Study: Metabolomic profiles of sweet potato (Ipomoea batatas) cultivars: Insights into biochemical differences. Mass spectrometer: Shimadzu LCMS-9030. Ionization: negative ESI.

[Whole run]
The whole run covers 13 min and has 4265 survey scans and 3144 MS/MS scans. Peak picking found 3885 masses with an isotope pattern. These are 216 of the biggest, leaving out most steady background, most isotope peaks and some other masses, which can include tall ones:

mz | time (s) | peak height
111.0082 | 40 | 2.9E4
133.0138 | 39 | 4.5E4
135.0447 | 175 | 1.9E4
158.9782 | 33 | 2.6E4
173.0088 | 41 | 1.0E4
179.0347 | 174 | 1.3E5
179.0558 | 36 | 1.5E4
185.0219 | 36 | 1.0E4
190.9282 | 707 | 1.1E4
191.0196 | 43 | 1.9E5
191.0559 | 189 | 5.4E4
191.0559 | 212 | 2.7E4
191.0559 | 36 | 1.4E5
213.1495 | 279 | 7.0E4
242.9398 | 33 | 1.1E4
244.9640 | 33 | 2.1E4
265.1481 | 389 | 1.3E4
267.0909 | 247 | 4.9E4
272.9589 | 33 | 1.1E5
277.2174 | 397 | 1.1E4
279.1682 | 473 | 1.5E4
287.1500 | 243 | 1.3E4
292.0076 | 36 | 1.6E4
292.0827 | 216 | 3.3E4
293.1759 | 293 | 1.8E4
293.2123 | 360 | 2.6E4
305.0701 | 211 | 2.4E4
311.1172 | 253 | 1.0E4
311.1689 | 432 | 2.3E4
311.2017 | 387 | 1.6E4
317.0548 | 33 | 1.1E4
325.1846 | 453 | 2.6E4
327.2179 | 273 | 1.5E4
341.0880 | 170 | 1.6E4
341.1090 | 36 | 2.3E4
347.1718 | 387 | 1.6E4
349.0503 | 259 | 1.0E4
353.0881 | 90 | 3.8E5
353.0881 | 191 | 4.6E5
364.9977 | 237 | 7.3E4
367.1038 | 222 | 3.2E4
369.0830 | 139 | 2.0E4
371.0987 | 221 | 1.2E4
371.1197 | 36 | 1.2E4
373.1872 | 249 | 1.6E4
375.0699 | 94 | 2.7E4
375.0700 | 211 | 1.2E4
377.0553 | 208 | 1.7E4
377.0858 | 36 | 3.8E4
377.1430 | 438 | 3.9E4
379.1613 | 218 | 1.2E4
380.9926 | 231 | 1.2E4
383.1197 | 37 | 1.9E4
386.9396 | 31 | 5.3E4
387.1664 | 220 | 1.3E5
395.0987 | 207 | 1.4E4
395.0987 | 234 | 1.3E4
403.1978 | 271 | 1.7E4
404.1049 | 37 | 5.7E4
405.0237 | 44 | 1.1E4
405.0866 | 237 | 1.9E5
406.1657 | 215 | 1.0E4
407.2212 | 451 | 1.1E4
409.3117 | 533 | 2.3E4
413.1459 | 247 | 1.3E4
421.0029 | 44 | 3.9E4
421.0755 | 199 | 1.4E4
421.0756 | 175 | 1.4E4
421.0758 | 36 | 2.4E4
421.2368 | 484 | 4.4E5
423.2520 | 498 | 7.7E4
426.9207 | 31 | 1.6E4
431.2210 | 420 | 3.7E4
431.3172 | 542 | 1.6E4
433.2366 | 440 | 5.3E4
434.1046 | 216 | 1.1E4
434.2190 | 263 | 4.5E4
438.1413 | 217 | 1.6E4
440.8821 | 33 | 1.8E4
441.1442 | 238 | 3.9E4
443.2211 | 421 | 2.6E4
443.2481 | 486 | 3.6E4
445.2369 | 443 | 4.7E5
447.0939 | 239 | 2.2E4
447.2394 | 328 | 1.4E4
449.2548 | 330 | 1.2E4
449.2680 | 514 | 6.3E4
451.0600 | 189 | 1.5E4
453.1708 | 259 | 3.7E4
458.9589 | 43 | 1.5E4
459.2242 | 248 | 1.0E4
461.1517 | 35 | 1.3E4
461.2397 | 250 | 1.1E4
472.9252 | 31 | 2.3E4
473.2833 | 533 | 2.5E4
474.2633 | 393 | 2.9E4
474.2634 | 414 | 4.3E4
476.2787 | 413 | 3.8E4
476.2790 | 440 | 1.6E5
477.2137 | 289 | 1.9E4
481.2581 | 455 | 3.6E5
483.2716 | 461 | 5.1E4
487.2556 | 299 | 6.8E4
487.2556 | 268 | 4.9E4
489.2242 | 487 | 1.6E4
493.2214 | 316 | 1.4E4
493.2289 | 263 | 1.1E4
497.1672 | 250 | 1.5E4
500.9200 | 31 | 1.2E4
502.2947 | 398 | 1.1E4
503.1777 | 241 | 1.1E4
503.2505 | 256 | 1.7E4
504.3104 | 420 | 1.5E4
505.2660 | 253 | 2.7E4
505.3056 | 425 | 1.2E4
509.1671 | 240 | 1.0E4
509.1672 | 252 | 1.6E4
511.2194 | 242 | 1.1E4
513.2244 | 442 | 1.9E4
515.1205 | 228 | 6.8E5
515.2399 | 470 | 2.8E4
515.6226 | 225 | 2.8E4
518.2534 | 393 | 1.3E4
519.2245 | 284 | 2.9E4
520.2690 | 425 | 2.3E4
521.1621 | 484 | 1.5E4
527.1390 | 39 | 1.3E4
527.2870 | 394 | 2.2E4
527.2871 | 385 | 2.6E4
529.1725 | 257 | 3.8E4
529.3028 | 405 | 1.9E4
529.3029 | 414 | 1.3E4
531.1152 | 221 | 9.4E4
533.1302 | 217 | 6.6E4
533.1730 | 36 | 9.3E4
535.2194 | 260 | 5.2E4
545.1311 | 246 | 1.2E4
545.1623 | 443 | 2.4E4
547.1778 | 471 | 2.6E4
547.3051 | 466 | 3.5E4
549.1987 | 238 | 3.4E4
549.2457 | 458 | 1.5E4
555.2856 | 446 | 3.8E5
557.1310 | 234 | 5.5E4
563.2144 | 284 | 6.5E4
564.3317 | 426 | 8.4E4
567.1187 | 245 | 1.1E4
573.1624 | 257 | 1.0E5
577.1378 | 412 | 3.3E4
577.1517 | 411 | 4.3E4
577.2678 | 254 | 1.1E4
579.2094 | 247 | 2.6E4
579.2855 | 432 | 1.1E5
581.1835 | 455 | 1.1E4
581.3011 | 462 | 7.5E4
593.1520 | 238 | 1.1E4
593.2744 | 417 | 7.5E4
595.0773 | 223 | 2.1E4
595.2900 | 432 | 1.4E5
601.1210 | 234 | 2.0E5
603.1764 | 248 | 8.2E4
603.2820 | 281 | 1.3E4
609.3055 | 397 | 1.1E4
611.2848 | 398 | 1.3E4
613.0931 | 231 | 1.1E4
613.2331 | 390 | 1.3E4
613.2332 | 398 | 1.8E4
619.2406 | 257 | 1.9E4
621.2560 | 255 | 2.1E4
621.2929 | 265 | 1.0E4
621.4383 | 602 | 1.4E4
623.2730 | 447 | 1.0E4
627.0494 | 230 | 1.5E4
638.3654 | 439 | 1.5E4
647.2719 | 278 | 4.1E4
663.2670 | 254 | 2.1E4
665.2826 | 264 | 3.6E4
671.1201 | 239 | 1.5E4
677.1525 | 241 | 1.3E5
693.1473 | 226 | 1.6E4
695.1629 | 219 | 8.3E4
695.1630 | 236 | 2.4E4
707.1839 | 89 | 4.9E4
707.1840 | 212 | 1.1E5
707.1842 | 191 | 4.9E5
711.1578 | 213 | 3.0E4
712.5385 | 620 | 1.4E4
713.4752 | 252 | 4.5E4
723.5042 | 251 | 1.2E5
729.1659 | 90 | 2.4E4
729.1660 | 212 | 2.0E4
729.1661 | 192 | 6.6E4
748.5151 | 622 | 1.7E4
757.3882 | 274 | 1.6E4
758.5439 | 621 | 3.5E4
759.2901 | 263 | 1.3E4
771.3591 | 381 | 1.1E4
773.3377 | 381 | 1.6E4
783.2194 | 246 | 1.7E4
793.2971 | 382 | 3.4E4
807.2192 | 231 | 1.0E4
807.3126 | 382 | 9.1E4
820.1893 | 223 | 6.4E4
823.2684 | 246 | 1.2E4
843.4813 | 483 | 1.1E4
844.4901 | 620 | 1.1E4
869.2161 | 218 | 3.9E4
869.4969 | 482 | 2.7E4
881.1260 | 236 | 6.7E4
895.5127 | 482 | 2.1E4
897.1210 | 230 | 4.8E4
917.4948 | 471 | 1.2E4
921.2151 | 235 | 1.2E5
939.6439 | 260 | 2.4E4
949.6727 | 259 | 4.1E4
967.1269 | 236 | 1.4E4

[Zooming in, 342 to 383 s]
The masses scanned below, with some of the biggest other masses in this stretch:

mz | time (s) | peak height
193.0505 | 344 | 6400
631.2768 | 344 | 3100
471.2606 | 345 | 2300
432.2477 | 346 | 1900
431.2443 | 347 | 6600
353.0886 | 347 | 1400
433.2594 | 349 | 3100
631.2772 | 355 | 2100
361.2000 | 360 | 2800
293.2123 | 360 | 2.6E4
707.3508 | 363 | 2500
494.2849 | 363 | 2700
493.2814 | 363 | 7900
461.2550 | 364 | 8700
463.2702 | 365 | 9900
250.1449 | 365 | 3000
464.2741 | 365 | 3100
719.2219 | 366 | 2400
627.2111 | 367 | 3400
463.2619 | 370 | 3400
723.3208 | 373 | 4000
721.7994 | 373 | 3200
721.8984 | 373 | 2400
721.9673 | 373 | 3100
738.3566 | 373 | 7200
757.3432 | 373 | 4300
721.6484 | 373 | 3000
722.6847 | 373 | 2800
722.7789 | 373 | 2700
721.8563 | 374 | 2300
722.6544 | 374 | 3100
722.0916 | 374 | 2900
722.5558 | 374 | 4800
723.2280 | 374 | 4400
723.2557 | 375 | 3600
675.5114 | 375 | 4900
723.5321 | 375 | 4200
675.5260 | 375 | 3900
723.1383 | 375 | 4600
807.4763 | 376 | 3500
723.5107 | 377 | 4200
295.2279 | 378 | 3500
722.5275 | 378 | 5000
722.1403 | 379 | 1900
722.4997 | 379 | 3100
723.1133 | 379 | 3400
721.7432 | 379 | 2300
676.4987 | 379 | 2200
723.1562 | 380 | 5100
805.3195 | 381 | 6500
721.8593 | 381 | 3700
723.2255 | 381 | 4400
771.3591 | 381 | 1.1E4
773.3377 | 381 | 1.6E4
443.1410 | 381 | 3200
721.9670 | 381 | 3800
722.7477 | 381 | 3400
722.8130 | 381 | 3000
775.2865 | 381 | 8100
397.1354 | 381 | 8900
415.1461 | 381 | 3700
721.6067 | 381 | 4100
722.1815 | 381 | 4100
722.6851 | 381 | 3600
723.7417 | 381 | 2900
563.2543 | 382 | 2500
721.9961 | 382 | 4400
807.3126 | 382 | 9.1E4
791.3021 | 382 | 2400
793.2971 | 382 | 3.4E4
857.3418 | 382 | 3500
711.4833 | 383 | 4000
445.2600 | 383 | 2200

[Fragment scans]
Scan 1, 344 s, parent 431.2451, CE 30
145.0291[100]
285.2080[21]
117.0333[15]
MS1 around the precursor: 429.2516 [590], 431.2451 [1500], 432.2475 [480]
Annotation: Tentative composition C25H35O6-. Estimated probability 0.78.
Peak formulas, by exact mass: 145.0291: C9H5O2-

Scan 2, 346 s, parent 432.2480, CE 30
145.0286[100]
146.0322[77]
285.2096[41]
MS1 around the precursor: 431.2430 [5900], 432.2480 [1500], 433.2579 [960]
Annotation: The ion is C25H35O6-. The selected precursor is its M+1 isotope peak.

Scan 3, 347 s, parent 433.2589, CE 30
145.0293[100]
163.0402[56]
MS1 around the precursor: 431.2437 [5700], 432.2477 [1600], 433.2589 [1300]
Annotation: Ion C25H37O6-, likely [M-H]- of C25H38O6; structure open. A better scan would help confirm this. Estimated probability 0.91.
Chance of each structure for C25H38O6 [M-H]-: O=C(O)CCCCCCCC(O)CCCCCCCOC(=O)C=Cc1ccc(O)cc1 (in silico), p=0.04 | O=C(O)CCCCCCCCC(O)CCCCCCOC(=O)C=Cc1ccc(O)cc1 (in silico), p=0.03 | O=C(O)CCCCCCCCC(CCCCCCO)OC(=O)C=Cc1ccc(O)cc1 (in silico), p=0.03 | other, p=0.90
Peak formulas, by exact mass: 163.0402: C9H7O3- | 145.0293: C9H5O2-

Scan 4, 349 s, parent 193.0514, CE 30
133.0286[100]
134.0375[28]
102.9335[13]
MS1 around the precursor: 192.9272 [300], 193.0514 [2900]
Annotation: The ion is C10H9O4-. Estimated probability 0.99.
Peak formulas, by exact mass: 134.0375: C8H6O2-• | 133.0286: C8H5O2-

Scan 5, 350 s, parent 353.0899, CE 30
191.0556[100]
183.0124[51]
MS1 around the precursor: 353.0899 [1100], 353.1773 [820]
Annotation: Tentative composition C16H17O9-. May be an in-source fragment. Estimated probability 0.81.
Peak formulas, by exact mass: 191.0556: C7H11O6-

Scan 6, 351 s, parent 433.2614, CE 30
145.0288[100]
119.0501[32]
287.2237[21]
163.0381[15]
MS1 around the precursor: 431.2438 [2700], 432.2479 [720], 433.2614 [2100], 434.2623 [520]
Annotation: The ion is C25H37O6-. Estimated probability 1.00.
Peak formulas, by exact mass: 145.0288: C9H5O2- | 119.0501: C8H7O-

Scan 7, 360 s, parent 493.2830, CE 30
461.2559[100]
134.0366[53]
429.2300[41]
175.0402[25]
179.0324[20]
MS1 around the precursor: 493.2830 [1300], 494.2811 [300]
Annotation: Ion C27H41O8-, likely [M-H]- of C27H42O8; structure open.

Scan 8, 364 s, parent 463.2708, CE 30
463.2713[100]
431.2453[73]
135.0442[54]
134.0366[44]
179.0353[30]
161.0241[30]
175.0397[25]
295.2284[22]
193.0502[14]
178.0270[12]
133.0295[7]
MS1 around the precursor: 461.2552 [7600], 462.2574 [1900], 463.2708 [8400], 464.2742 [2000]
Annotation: Tentative composition C26H39O7-. A better scan would help confirm this. Estimated probability 0.80.
Peak formulas, by exact mass: 463.2713: C26H39O7- precursor | 295.2284: C18H31O3- | 193.0502: C10H9O4- | 179.0353: C9H7O4- | 178.0270: C9H6O4-• | 175.0397: C10H7O3- | 161.0241: C9H5O3- | 135.0442: C8H7O2- | 134.0366: C8H6O2-• | 133.0295: C8H5O2-

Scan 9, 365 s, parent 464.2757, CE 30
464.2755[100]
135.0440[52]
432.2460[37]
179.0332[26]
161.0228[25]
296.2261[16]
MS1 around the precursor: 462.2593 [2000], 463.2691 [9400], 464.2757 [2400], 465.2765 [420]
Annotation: Tentative composition C26H39O7-. The selected precursor is its M+1 isotope peak.

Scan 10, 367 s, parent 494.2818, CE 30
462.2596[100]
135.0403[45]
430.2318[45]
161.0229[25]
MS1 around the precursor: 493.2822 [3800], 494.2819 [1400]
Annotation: Tentative composition C27H41O8-. The selected precursor is its M+1 isotope peak.

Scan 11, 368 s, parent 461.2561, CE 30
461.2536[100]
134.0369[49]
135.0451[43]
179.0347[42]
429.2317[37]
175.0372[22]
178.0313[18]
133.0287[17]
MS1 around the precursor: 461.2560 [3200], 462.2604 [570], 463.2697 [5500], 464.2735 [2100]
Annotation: Tentative composition C26H37O7-. Estimated probability 0.51.
Peak formulas, by exact mass: 461.2536: C26H37O7- precursor | 179.0347: C9H7O4- | 135.0451: C8H7O2- | 134.0369: C8H6O2-• | 133.0287: C8H5O2-

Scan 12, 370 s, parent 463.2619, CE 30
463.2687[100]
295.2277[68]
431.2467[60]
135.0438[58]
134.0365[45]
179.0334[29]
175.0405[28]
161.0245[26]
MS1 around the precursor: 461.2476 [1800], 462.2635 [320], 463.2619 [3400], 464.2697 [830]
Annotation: Tentative composition C26H37O7-. The selected precursor is its M+2 isotope peak. Estimated probability 0.51.

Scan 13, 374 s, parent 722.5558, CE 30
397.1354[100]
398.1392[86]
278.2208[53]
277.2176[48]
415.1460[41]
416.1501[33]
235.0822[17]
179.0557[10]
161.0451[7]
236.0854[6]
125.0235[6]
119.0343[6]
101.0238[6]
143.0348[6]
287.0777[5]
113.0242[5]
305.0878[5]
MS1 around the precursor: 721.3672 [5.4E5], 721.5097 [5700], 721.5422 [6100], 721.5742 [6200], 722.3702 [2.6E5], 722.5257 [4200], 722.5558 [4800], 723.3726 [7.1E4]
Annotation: Low-mass fragments fit 143.0348 C6H7O4-, 113.0242 C5H5O3-, 101.0238 C4H5O3-. The spectrum may be mixed.

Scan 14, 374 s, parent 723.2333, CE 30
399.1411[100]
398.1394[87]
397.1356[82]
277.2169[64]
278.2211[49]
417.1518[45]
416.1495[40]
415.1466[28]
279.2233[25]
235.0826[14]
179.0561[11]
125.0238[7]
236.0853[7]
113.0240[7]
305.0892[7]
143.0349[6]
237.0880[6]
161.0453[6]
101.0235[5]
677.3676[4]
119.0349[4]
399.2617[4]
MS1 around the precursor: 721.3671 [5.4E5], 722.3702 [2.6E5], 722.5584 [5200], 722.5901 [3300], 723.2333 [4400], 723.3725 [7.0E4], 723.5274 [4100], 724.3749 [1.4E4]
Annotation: Low-mass fragments fit 161.0453 C6H9O5-, 143.0349 C6H7O4-, 113.0240 C5H5O3-. The spectrum may be mixed.

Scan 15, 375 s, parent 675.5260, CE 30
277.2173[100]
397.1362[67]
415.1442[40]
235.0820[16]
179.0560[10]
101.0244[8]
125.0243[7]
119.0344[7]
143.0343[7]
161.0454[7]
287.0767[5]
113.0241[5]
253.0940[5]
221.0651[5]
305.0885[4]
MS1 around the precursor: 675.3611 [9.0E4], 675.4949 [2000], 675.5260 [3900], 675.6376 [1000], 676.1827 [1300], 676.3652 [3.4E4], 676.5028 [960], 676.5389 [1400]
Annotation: Low-mass fragments fit 161.0454 C6H9O5-, 125.0243 C6H5O3-, 113.0241 C5H5O3-, 101.0244 C4H5O3-. The spectrum may be mixed.

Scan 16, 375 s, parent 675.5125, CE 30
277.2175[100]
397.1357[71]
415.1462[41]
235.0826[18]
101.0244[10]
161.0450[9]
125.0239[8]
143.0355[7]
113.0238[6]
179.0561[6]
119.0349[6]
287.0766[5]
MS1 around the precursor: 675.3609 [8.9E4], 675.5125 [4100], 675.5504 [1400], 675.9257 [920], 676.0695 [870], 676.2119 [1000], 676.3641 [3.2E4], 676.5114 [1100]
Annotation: Low-mass fragments fit 119.0349 C4H7O4-, 113.0238 C5H5O3-, 101.0244 C4H5O3-. The spectrum may be mixed.

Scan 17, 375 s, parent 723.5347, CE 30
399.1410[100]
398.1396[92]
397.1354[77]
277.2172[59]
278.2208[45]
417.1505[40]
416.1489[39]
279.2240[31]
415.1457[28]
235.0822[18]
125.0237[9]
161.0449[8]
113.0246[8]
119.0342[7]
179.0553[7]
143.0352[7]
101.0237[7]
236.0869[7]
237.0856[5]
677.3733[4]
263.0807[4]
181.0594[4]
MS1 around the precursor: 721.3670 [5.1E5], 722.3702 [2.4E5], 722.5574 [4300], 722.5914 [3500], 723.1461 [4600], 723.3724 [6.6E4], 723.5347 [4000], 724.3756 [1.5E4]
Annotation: Low-mass fragments fit 113.0246 C5H5O3-, 101.0237 C4H5O3-. The spectrum may be mixed.

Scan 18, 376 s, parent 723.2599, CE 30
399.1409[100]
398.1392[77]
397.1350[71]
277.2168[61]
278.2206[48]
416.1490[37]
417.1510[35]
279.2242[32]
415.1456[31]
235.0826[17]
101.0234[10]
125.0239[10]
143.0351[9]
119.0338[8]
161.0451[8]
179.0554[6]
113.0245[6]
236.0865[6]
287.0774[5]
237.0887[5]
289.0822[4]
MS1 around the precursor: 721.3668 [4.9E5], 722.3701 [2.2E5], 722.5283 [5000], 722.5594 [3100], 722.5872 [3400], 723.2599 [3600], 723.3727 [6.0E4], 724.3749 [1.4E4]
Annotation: Low-mass fragments fit 125.0239 C6H5O3-, 113.0245 C5H5O3-. The spectrum may be mixed.

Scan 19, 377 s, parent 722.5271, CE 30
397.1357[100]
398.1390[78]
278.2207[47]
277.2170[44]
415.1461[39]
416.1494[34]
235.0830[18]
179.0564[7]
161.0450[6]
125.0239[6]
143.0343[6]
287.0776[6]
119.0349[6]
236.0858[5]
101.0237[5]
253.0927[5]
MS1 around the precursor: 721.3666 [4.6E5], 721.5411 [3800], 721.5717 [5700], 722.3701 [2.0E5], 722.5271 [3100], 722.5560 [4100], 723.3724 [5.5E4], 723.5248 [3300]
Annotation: Likely multiply charged ion. Another ion of the same compound would help confirm this. Estimated probability 0.90. The spectrum may be mixed.

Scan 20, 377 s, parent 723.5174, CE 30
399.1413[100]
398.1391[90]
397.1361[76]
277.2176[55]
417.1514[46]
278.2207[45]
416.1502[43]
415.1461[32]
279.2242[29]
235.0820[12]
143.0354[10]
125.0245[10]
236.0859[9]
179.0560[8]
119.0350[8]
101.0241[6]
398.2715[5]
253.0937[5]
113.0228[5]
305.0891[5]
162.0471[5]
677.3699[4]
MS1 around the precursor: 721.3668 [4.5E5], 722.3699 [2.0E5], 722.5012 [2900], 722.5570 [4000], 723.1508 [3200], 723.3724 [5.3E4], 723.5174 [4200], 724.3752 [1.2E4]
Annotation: Low-mass fragments fit 125.0245 C6H5O3-, 119.0350 C4H7O4-, 101.0241 C4H5O3-. The spectrum may be mixed.

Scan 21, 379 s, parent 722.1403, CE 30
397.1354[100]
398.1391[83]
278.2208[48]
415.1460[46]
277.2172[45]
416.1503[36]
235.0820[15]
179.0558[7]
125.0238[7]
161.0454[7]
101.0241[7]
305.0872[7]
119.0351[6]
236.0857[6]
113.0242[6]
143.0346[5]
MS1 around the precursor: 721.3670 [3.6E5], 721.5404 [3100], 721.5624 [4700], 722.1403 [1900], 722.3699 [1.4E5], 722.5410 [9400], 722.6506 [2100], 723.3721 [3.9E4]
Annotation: Low-mass fragments fit 161.0454 C6H9O5-, 113.0242 C5H5O3-, 101.0241 C4H5O3-. The spectrum may be mixed.

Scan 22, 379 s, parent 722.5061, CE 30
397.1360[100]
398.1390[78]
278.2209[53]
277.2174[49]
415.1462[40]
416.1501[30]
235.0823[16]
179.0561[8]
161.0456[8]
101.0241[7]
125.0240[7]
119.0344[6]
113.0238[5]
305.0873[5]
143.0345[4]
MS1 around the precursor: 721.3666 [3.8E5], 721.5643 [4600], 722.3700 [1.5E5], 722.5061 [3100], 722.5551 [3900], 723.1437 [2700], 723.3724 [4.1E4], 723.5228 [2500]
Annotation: Low-mass fragments fit 125.0240 C6H5O3-, 101.0241 C4H5O3-. The spectrum may be mixed.

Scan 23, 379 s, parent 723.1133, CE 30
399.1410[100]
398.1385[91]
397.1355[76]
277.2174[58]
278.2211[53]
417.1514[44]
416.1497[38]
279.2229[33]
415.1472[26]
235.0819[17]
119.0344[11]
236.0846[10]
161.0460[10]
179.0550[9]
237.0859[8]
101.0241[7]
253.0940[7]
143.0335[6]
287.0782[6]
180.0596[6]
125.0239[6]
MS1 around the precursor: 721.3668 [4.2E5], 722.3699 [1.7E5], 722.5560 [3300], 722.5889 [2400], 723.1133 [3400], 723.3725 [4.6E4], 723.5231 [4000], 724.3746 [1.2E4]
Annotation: Low-mass fragments fit 125.0239 C6H5O3-, 101.0241 C4H5O3-. The spectrum may be mixed.

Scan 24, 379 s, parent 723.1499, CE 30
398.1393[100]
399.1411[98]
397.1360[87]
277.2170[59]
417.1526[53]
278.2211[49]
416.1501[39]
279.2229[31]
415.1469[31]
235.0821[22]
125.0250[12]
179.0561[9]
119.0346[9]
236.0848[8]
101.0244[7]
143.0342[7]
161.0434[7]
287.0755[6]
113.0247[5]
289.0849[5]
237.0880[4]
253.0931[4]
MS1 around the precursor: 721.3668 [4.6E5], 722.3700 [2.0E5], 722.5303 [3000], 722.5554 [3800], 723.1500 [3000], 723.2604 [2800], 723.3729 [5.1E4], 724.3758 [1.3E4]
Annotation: Low-mass fragments fit 113.0247 C5H5O3-, 101.0244 C4H5O3-. The spectrum may be mixed.

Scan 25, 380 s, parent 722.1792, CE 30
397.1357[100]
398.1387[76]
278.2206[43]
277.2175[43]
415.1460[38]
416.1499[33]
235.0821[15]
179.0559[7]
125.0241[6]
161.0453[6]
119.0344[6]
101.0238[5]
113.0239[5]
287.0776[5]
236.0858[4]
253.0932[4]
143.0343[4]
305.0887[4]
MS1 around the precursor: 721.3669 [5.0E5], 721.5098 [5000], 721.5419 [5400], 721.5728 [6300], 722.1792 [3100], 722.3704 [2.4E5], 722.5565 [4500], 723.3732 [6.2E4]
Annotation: Likely multiply charged ion. Another ion of the same compound would help confirm this. Estimated probability 0.90. The spectrum may be mixed.

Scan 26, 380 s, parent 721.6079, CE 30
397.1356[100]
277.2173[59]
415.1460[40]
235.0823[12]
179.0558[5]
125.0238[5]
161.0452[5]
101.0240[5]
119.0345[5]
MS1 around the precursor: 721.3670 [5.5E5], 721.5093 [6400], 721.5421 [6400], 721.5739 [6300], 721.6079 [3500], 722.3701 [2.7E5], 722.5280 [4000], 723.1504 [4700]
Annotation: Likely multiply charged ion. Another ion of the same compound would help confirm this. Estimated probability 0.90. The spectrum may be mixed.

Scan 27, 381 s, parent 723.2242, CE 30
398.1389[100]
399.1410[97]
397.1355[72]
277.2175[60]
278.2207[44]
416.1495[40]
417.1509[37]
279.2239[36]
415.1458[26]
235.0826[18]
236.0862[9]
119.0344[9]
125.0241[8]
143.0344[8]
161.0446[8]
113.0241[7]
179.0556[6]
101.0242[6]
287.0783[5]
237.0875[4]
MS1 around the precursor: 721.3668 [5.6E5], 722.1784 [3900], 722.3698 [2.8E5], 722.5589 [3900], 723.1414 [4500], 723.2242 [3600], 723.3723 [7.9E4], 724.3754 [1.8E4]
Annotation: Low-mass fragments fit 125.0241 C6H5O3-, 113.0241 C5H5O3-, 101.0242 C4H5O3-. The spectrum may be mixed.

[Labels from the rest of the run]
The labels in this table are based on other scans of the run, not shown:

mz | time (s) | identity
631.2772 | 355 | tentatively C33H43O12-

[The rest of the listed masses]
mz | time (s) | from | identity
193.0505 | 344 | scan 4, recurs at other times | C10H9O4- (perhaps background, or a peak's tail)
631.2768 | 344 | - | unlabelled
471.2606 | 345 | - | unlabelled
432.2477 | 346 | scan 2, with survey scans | probably an isotope peak of 431.2443
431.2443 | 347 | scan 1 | tentatively C25H35O6-
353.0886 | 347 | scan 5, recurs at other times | tentatively C16H17O9- (perhaps background, or a peak's tail)
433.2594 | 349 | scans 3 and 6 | probably C25H38O6 [M-H]-
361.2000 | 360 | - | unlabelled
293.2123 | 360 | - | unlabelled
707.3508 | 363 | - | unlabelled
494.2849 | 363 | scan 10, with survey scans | probably an isotope peak of 493.2814
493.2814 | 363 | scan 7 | probably C27H42O8 [M-H]-
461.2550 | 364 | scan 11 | tentatively C26H37O7-
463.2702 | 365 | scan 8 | tentatively C26H39O7-
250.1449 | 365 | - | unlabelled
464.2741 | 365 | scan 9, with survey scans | probably an isotope peak of 463.2702
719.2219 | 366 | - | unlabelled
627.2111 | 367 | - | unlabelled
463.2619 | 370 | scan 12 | perhaps an isotope peak of C26H37O7-
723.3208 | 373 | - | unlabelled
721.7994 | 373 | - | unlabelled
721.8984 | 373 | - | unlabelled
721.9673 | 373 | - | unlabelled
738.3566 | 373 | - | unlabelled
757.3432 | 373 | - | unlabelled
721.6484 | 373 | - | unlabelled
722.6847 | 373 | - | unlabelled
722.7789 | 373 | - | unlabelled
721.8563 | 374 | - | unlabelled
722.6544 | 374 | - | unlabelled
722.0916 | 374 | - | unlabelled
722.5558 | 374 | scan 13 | unlabelled
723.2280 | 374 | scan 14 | unlabelled
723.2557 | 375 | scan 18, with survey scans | probably an isotope peak of 722.9335
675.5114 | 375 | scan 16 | unlabelled
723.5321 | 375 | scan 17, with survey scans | probably an isotope peak of 723.0335
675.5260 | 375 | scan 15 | unlabelled
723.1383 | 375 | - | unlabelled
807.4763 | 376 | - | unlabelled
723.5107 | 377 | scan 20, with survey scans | probably an isotope peak of 723.0019
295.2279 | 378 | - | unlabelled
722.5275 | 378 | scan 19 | probably a multiply charged ion
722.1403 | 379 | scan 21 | unlabelled
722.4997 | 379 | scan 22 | unlabelled
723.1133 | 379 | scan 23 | unlabelled
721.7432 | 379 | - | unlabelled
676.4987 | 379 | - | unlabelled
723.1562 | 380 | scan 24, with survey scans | probably an isotope peak of 722.6543
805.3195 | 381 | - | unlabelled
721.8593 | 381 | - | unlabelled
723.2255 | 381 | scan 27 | unlabelled
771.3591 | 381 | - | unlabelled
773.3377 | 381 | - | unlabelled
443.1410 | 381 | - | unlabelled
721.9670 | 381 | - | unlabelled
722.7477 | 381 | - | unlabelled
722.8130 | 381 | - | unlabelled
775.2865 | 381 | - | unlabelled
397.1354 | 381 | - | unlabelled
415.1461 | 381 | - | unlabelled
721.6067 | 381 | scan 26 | probably a multiply charged ion
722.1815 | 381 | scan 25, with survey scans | probably an isotope peak of 721.8593
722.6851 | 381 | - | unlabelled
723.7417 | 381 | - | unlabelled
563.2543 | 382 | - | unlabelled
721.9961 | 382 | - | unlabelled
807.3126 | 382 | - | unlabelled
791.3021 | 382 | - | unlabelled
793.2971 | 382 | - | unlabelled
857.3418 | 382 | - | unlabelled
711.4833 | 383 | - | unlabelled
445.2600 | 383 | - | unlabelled